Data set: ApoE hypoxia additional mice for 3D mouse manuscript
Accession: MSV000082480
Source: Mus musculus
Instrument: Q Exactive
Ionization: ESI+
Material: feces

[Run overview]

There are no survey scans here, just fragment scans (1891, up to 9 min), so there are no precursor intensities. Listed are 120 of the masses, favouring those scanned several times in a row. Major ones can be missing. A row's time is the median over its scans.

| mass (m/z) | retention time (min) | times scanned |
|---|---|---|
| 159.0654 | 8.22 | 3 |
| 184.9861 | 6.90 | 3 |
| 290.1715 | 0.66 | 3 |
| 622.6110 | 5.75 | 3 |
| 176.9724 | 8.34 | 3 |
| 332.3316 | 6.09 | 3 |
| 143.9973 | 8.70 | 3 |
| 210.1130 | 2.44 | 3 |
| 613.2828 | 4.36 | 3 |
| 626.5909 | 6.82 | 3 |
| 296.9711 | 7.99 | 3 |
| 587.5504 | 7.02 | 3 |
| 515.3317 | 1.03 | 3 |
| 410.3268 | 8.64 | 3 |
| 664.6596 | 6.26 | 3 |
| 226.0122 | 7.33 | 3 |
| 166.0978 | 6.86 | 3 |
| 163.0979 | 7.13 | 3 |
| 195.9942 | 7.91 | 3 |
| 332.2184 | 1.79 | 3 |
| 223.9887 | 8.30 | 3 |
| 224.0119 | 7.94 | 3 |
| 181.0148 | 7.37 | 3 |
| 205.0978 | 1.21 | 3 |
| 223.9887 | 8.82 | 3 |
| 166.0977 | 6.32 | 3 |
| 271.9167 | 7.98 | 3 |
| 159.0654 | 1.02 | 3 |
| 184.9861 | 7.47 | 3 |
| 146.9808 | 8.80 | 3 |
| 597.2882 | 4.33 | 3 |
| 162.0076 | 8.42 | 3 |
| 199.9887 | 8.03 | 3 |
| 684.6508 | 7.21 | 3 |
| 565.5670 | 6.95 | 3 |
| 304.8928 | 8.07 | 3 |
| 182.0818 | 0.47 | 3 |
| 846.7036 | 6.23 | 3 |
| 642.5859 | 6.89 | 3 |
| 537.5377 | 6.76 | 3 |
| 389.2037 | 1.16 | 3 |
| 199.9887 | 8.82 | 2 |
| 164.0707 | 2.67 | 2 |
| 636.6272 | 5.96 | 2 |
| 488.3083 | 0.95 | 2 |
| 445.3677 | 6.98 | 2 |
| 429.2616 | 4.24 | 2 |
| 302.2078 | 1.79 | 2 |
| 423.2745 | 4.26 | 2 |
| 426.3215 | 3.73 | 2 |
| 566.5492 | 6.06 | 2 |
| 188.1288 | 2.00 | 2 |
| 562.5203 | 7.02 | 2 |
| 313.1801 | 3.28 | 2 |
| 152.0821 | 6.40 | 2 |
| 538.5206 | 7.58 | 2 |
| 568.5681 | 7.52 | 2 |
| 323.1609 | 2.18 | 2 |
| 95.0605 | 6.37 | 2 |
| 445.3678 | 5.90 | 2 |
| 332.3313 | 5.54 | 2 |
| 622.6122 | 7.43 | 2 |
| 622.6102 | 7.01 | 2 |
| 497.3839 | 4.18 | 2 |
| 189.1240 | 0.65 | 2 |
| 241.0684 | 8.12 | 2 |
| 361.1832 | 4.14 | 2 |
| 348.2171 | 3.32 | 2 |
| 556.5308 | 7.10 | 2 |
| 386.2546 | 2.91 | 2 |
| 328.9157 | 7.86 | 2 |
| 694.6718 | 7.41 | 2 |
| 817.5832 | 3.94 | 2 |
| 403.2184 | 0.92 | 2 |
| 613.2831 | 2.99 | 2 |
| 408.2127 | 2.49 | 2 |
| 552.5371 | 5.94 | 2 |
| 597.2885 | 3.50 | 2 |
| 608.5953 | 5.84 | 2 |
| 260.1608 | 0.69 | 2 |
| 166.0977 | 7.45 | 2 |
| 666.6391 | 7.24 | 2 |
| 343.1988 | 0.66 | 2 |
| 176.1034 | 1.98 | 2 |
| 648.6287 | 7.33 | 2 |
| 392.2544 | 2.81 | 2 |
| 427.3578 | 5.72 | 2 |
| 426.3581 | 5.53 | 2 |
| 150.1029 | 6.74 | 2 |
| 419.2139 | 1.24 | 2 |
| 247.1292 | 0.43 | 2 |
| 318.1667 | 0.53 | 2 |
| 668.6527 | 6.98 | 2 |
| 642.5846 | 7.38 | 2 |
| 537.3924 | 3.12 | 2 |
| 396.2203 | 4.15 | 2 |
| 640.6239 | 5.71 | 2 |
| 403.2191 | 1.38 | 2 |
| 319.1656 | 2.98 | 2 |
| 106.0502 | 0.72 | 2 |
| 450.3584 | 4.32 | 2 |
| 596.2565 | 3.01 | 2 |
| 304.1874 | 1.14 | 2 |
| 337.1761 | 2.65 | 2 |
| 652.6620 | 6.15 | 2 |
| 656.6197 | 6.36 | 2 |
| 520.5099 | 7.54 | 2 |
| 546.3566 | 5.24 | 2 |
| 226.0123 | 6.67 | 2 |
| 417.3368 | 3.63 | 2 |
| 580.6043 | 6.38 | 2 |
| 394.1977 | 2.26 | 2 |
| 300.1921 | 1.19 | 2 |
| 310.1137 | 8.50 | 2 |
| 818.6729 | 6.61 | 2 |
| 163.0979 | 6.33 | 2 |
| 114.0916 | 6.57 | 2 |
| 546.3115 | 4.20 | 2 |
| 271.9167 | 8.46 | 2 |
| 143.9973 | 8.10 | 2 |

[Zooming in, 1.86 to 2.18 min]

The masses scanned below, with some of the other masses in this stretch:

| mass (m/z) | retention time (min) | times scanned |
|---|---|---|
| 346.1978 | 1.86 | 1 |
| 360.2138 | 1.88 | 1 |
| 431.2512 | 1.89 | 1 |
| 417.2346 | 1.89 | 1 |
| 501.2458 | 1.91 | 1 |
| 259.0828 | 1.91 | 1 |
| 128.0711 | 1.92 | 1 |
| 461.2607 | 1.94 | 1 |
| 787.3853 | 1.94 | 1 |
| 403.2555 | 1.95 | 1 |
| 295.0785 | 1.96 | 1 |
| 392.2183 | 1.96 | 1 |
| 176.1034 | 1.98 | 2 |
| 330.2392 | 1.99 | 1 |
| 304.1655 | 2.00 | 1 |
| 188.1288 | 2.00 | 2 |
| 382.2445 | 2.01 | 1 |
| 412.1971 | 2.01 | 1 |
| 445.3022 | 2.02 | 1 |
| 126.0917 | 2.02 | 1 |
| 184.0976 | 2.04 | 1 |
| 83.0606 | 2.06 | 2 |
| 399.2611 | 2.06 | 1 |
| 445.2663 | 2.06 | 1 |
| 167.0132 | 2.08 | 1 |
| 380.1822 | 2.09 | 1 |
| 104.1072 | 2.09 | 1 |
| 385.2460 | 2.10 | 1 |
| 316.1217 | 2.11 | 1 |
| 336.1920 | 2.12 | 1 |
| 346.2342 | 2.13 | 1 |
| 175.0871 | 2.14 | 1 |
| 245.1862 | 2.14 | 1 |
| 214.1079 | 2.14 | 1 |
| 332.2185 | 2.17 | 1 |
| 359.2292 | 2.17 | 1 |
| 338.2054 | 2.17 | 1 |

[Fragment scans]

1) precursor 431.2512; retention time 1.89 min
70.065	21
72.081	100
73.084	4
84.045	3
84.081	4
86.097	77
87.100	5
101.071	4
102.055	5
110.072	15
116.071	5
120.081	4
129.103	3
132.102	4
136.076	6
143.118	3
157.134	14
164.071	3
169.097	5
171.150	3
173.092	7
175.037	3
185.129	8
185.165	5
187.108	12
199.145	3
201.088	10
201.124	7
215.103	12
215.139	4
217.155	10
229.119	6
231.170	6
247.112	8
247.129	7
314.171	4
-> [M+H]+ of C19H34N4O7; a weak lead is CCC(C)C(N)C(=O)NC(C)C(=O)NC(C(=O)NC(CCC(=O)O)C(=O)O)C(C)C or something close to it.
Annotated peaks: 247.129 C10H19N2O5+; 231.170 C11H23N2O3+; 229.119 C10H17N2O4+; 217.155 C10H21N2O3+; 215.103 C9H15N2O4+; 201.124 C9H17N2O3+; 201.088 C8H13N2O4+; 187.108 C8H15N2O3+; 185.165 C10H21N2O+; 185.129 C9H17N2O2+; 173.092 C7H13N2O3+; 169.097 C8H13N2O2+; 157.134 C8H17N2O+; 136.076 C8H10NO+; 132.102 C6H14NO2+; 120.081 C8H10N+; 116.071 C5H10NO2+; 110.072 C5H8N3+; 102.055 C4H8NO2+; 86.097 C5H12N+; 72.081 C4H10N+; 70.065 C4H8N+

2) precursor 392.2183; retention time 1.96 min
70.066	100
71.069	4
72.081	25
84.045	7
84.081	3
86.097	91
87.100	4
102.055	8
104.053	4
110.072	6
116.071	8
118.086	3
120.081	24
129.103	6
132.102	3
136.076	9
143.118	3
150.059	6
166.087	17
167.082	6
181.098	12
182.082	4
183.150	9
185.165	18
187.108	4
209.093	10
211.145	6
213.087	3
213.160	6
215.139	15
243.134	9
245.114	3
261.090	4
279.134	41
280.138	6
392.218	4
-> C20H30N3O5+; most likely C20H29N3O5 as [M+H]+. No structure assigned.
Annotated peaks: 392.218 precursor; 279.134 C14H19N2O4+; 243.134 C11H19N2O4+; 215.139 C10H19N2O3+; 213.160 C11H21N2O2+; 211.145 C11H19N2O2+; 209.093 C10H13N2O3+; 185.165 C10H21N2O+; 183.150 C10H19N2O+; 181.098 C9H13N2O2+; 167.082 C8H11N2O2+; 166.087 C9H12NO2+; 136.076 C8H10NO+; 129.103 C6H13N2O+; 120.081 C8H10N+; 116.071 C5H10NO2+; 110.072 C5H8N3+; 102.055 C4H8NO2+; 86.097 C5H12N+; 84.045 C4H6NO+; 72.081 C4H10N+; 70.066 C4H8N+
Structure candidates for C20H29N3O5 [M+H]+, most likely first: Leu-Pro-Tyr, CC(C)CC(N)C(=O)N1CCCC1C(=O)NC(Cc1ccc(O)cc1)C(=O)O 6%; Ile-Pro-Tyr, CCC(C)C(N)C(=O)N1CCCC1C(=O)NC(Cc1ccc(O)cc1)C(=O)O 3%; Leu-Tyr-Pro, CC(C)CC(N)C(=O)NC(Cc1ccc(O)cc1)C(=O)N1CCCC1C(=O)O 3%; something else 88%

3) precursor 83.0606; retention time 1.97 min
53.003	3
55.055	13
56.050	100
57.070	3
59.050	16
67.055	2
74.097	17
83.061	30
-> [M+H]+ of C4H6N2; best candidate, uncertain: Fomepizole, Cc1cn[nH]c1. Likely class: Azoles.
Annotated peaks: 83.061 precursor; 56.050 C3H6N+ (HCN lost)
Structure candidates for C4H6N2 [M+H]+, most likely first: Fomepizole, Cc1cn[nH]c1 63%; 4-methylimidazole, Cc1cnc[nH]1 6%; something else 31%

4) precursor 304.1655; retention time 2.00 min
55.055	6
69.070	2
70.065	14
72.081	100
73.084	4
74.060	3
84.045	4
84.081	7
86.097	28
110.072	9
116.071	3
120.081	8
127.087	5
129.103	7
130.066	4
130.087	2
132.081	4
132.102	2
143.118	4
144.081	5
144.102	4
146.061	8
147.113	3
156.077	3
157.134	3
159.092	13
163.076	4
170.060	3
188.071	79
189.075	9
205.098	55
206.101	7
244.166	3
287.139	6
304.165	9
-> [M+H]+ of Val-trp (C16H21N3O3); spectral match. CC(C)C(N)C(=O)NC(Cc1c[nH]c2ccccc12)C(=O)O. Compound class: Organic acids and derivatives > Carboxylic acids and derivatives.
Annotated peaks: 304.165 precursor; 287.139 C16H19N2O3+ (NH3 lost); 205.098 C11H13N2O2+ from *NC(Cc1c[nH]c2ccccc12)C(=O)O; 188.071 C11H10NO2+ from *C(Cc1c[nH]c2ccccc12)C(=O)O; 170.060 C11H8NO+; 163.076 C10H11O2+; 159.092 C10H11N2+ tryptophan immonium; 156.077 C6H10N3O2+; 147.113 C6H15N2O2+; 146.061 C9H8NO+; 144.102 C7H14NO2+; 144.081 C10H10N+; 143.118 C7H15N2O+; 132.081 C9H10N+ from *Cc1c[nH]c2ccccc12; 130.087 C6H12NO2+; 130.066 C9H8N+ indolylmethyl (quinolinium); 129.103 C6H13N2O+; 127.087 C6H11N2O+; 120.081 C8H10N+; 116.071 C5H10NO2+; 110.072 C5H8N3+; 86.097 C5H12N+; 84.081 C5H10N+; 84.045 C4H6NO+; 74.060 C3H8NO+; 72.081 C4H10N+ valine immonium; 70.065 C4H8N+; 69.070 C5H9+; 55.055 C4H7+

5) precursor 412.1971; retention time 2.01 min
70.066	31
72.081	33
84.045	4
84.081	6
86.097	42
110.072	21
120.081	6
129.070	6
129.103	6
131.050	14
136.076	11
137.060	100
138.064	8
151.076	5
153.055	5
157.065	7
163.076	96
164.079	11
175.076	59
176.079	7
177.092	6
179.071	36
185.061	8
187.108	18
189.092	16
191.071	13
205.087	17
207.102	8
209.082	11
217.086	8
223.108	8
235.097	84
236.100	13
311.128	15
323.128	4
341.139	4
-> Ion formula C20H30NO8+; adduct and structure open.
Annotated peaks: 341.139 C20H21O5+; 323.128 C20H19O4+; 311.128 C19H19O4+; 235.097 C13H15O4+; 217.086 C13H13O3+; 209.082 C11H13O4+; 207.102 C12H15O3+; 205.087 C12H13O3+; 191.071 C11H11O3+; 189.092 C12H13O2+; 185.061 C12H9O2+; 179.071 C10H11O3+; 177.092 C11H13O2+; 175.076 C11H11O2+; 163.076 C10H11O2+; 157.065 C11H9O+; 153.055 C8H9O3+; 151.076 C9H11O2+; 137.060 C8H9O2+; 131.050 C9H7O+; 129.070 C10H9+

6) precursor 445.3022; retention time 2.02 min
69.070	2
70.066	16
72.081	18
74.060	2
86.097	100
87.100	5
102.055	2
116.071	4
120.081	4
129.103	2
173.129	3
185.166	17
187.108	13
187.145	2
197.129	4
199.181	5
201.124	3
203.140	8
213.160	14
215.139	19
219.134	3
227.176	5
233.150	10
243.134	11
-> C21H41N4O6+; most likely C21H40N4O6 as [M+H]+. No structure assigned.
Annotated peaks: 243.134 C11H19N2O4+; 233.150 C10H21N2O4+; 227.176 C12H23N2O2+; 215.139 C10H19N2O3+; 213.160 C11H21N2O2+; 203.140 C9H19N2O3+; 199.181 C11H23N2O+; 187.108 C8H15N2O3+; 185.166 C10H21N2O+; 86.097 C5H12N+; 72.081 C4H10N+; 70.066 C4H8N+

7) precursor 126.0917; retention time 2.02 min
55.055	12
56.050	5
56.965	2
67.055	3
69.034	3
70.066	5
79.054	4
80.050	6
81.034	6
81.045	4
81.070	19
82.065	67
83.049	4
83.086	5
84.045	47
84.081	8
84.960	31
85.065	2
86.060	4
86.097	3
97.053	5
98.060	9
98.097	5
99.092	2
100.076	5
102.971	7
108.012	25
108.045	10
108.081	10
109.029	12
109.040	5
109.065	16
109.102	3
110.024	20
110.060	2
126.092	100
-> Ion formula C7H12NO+; adduct and structure open.
Annotated peaks: 126.092 precursor; 109.065 C7H9O+ (NH3 lost); 108.081 C7H10N+ (H2O lost); 100.076 C5H10NO+ (C2H2 lost); 98.097 C6H12N+ (CO lost); 98.060 C5H8NO+ (C2H4 lost); 86.060 C4H8NO+ (C3H4 lost); 84.081 C5H10N+ (C2H2O lost); 84.045 C4H6NO+ (C3H6 lost); 83.086 C6H11+ (HNCO lost); 83.049 C5H7O+ (C2H5N lost); 82.065 C5H8N+ (C2H4O lost); 81.070 C6H9+ (CH3NO lost); 81.034 C5H5O+ (C2H7N lost); 80.050 C5H6N+ (C2H6O lost); 79.054 C6H7+ (CH5NO lost); 70.066 C4H8N+ (C3H4O lost); 69.034 C4H5O+ (C3H7N lost); 67.055 C5H7+ (C2H5NO lost); 56.050 C3H6N+ (C4H6O lost); 55.055 C4H7+ (C3H5NO lost)

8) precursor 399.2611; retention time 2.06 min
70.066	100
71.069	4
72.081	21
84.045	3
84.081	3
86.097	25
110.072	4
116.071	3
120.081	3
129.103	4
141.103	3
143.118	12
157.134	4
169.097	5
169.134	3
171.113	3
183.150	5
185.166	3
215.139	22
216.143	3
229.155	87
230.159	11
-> [M+H]+ of C19H34N4O5; a weak lead is CCC(C)C(NC(=O)C1CCCN1C(=O)C(NC(=O)C(C)N)C(C)C)C(=O)O or something close to it. Likely class: Polypeptides.
Annotated peaks: 229.155 C11H21N2O3+; 215.139 C10H19N2O3+; 183.150 C10H19N2O+; 169.097 C8H13N2O2+; 143.118 C7H15N2O+; 129.103 C6H13N2O+; 86.097 C5H12N+; 72.081 C4H10N+; 70.066 C4H8N+
Structure candidates for C19H34N4O5 [M+H]+, most likely first: CCC(C)C(NC(=O)C1CCCN1C(=O)C(NC(=O)C(C)N)C(C)C)C(=O)O 12%; CCC(C)C(NC(=O)C1CCCN1C(=O)C(C)NC(=O)C(N)C(C)C)C(=O)O (in silico) 4%; something else 84%

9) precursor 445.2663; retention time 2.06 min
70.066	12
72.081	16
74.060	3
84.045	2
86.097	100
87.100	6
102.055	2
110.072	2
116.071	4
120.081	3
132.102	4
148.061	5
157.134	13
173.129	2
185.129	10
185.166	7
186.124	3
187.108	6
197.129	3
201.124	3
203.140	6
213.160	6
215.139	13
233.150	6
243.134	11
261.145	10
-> C20H37N4O7+; most likely C20H36N4O7 as [M+H]+. No structure assigned.
Annotated peaks: 261.145 C11H21N2O5+; 243.134 C11H19N2O4+; 233.150 C10H21N2O4+; 215.139 C10H19N2O3+; 213.160 C11H21N2O2+; 203.140 C9H19N2O3+; 187.108 C8H15N2O3+; 185.166 C10H21N2O+; 185.129 C9H17N2O2+; 157.134 C8H17N2O+; 148.061 C5H10NO4+; 86.097 C5H12N+; 72.081 C4H10N+; 70.066 C4H8N+

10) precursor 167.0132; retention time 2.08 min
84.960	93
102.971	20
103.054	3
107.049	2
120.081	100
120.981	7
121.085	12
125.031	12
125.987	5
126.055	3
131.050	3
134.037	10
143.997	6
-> Reads as calcium adduct ion (CaC5H7N2O2+). This scan alone may not settle the call.

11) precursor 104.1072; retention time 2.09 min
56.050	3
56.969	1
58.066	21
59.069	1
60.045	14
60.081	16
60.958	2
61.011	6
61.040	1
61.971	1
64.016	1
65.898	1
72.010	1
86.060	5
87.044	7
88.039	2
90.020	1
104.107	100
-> [M]+ of C5H14NO; a weak lead is Choline, C[N+](C)(C)CCO or something close to it. Likely class: Organonitrogen compounds.
Annotated peaks: 104.107 precursor; 60.081 C3H10N+ (C2H4O lost); 60.045 C2H6NO+ (C3H8 lost); 58.066 C3H8N+ (C2H6O lost); 56.050 C3H6N+
Structure candidates for C5H14NO [M]+, most likely first: Choline, C[N+](C)(C)CCO 46%; something else 54%

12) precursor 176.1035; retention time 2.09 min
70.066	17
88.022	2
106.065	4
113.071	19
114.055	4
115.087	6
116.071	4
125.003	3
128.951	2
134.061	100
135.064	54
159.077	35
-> C6H14N3O3+; most likely C6H13N3O3 as [M+H]+. No structure assigned.
Annotated peaks: 159.077 C6H11N2O3+ (NH3 lost); 116.071 C5H10NO2+ (CH4N2O lost); 115.087 C5H11N2O+ (CH3NO2 lost); 113.071 C5H9N2O+ (CH5NO2 lost); 70.066 C4H8N+
Structure candidates for C6H13N3O3 [M+H]+, most likely first: Citrulline, NC(=O)NCCCC(N)C(=O)O 33%; 2,5,6-triamino-4-oxohexanoic acid, NCC(N)C(=O)CC(N)C(=O)O 5%; something else 62%

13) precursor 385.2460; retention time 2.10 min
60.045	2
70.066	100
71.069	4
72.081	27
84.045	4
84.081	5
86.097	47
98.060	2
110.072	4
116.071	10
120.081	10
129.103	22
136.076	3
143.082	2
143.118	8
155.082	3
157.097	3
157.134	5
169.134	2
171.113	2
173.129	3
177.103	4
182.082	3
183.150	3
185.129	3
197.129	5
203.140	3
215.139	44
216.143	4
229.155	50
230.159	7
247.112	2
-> C18H33N4O5+; most likely C18H32N4O5 as [M+H]+. No structure assigned. Likely class: Polypeptides.
Annotated peaks: 229.155 C11H21N2O3+; 215.139 C10H19N2O3+; 197.129 C10H17N2O2+; 177.103 C10H13N2O+; 157.134 C8H17N2O+; 143.118 C7H15N2O+; 129.103 C6H13N2O+; 120.081 C8H10N+; 116.071 C5H10NO2+; 110.072 C5H8N3+; 86.097 C5H12N+; 84.081 C5H10N+; 84.045 C4H6NO+; 72.081 C4H10N+; 70.066 C4H8N+

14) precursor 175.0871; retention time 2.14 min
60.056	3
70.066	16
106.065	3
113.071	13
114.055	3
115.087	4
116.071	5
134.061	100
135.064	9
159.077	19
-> Tentative composition C10H11N2O+.
Annotated peaks: 134.061 C8H8NO+ (C2H3N lost); 70.066 C4H8N+

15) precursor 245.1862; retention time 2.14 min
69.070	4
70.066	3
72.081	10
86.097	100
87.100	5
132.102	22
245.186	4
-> Putatively H-Leu-Ile-OH (C12H24N2O3, [M+H]+): CCC(C)C(NC(=O)C(N)CC(C)C)C(=O)O No standard was run, so an isomer is possible. Belongs to Organic acids and derivatives > Carboxylic acids and derivatives.
Annotated peaks: 245.186 precursor; 132.102 C6H14NO2+; 86.097 C5H12N+; 72.081 C4H10N+; 70.066 C4H8N+; 69.070 C5H9+

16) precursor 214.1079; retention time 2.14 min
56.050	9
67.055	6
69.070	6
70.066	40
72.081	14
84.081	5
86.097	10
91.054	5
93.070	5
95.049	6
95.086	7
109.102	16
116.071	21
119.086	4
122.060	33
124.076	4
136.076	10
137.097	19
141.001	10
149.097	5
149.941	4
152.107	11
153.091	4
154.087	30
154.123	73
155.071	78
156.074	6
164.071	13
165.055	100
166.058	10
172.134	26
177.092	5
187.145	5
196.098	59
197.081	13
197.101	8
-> C10H16NO4+; most likely C10H15NO4 as [M+H]+. No structure assigned.
Annotated peaks: 197.081 C10H13O4+ (NH3 lost); 196.098 C10H14NO3+ (H2O lost); 165.055 C9H9O3+; 164.071 C9H10NO2+; 155.071 C8H11O3+ (C2H5NO lost); 154.087 C8H12NO2+ (C2H4O2 lost); 152.107 C9H14NO+ (CH2O3 lost); 137.097 C9H13O+ (CH3NO3 lost); 136.076 C8H10NO+ (C2H6O3 lost); 124.076 C7H10NO+ (C3H6O3 lost); 122.060 C7H8NO+ (C3H8O3 lost); 119.086 C9H11+ (CH5NO4 lost); 116.071 C5H10NO2+ (C5H6O2 lost); 109.102 C8H13+; 95.086 C7H11+; 95.049 C6H7O+; 93.070 C7H9+; 91.054 C7H7+; 86.097 C5H12N+; 84.081 C5H10N+; 72.081 C4H10N+; 70.066 C4H8N+; 69.070 C5H9+; 67.055 C5H7+; 56.050 C3H6N+

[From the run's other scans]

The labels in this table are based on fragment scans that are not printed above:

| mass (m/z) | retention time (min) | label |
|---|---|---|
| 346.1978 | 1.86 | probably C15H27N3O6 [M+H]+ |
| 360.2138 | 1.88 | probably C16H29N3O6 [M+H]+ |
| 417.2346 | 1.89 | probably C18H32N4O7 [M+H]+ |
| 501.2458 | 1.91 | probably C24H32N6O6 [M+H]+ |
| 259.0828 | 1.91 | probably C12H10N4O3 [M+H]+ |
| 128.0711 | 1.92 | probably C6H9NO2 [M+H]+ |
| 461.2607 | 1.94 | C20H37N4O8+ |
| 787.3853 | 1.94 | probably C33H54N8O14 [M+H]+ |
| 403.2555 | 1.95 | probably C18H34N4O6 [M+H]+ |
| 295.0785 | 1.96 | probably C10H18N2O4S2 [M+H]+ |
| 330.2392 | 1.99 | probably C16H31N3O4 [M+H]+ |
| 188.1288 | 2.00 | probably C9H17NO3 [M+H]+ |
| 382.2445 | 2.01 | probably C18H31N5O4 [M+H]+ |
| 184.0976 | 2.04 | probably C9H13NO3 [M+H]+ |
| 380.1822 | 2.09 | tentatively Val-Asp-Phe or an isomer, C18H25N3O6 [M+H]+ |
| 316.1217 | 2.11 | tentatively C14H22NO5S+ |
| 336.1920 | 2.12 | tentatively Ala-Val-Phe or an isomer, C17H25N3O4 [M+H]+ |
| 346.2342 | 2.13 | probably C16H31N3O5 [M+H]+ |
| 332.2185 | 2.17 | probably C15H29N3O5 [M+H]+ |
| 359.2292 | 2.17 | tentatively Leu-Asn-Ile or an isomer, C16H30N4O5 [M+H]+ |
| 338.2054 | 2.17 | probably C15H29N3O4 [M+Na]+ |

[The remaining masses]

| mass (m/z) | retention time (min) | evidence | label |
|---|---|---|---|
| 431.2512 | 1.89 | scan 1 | tentatively CCC(C)C(N)C(=O)NC(C)C(=O)NC(C(=O)NC(CCC(=O)O)C(=O)O)C(C)C or an isomer, C19H34N4O7 [M+H]+ |
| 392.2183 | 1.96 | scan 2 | probably C20H29N3O5 [M+H]+ |
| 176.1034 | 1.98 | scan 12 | probably C6H13N3O3 [M+H]+ |
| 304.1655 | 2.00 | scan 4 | putatively Val-trp, C16H21N3O3 [M+H]+ |
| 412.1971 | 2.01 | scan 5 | C20H30NO8+ |
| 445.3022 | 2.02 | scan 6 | probably C21H40N4O6 [M+H]+ |
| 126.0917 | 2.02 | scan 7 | C7H12NO+ |
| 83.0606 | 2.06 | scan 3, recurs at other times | tentatively Fomepizole, C4H6N2 [M+H]+ (perhaps background, or a peak's tail) |
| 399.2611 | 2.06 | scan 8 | tentatively CCC(C)C(NC(=O)C1CCCN1C(=O)C(NC(=O)C(C)N)C(C)C)C(=O)O or an isomer, C19H34N4O5 [M+H]+ |
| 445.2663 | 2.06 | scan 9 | probably C20H36N4O7 [M+H]+ |
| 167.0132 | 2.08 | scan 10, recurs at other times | probably a calcium adduct ion (perhaps background, or a peak's tail) |
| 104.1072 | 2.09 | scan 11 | tentatively Choline or an isomer, C5H14NO [M]+ |
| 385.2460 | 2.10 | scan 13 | probably C18H32N4O5 [M+H]+ |
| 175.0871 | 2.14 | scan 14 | tentatively C10H11N2O+ |
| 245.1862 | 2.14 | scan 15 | putatively H-Leu-Ile-OH or an isomer, C12H24N2O3 [M+H]+ |
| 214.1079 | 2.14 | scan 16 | probably C10H15NO4 [M+H]+ |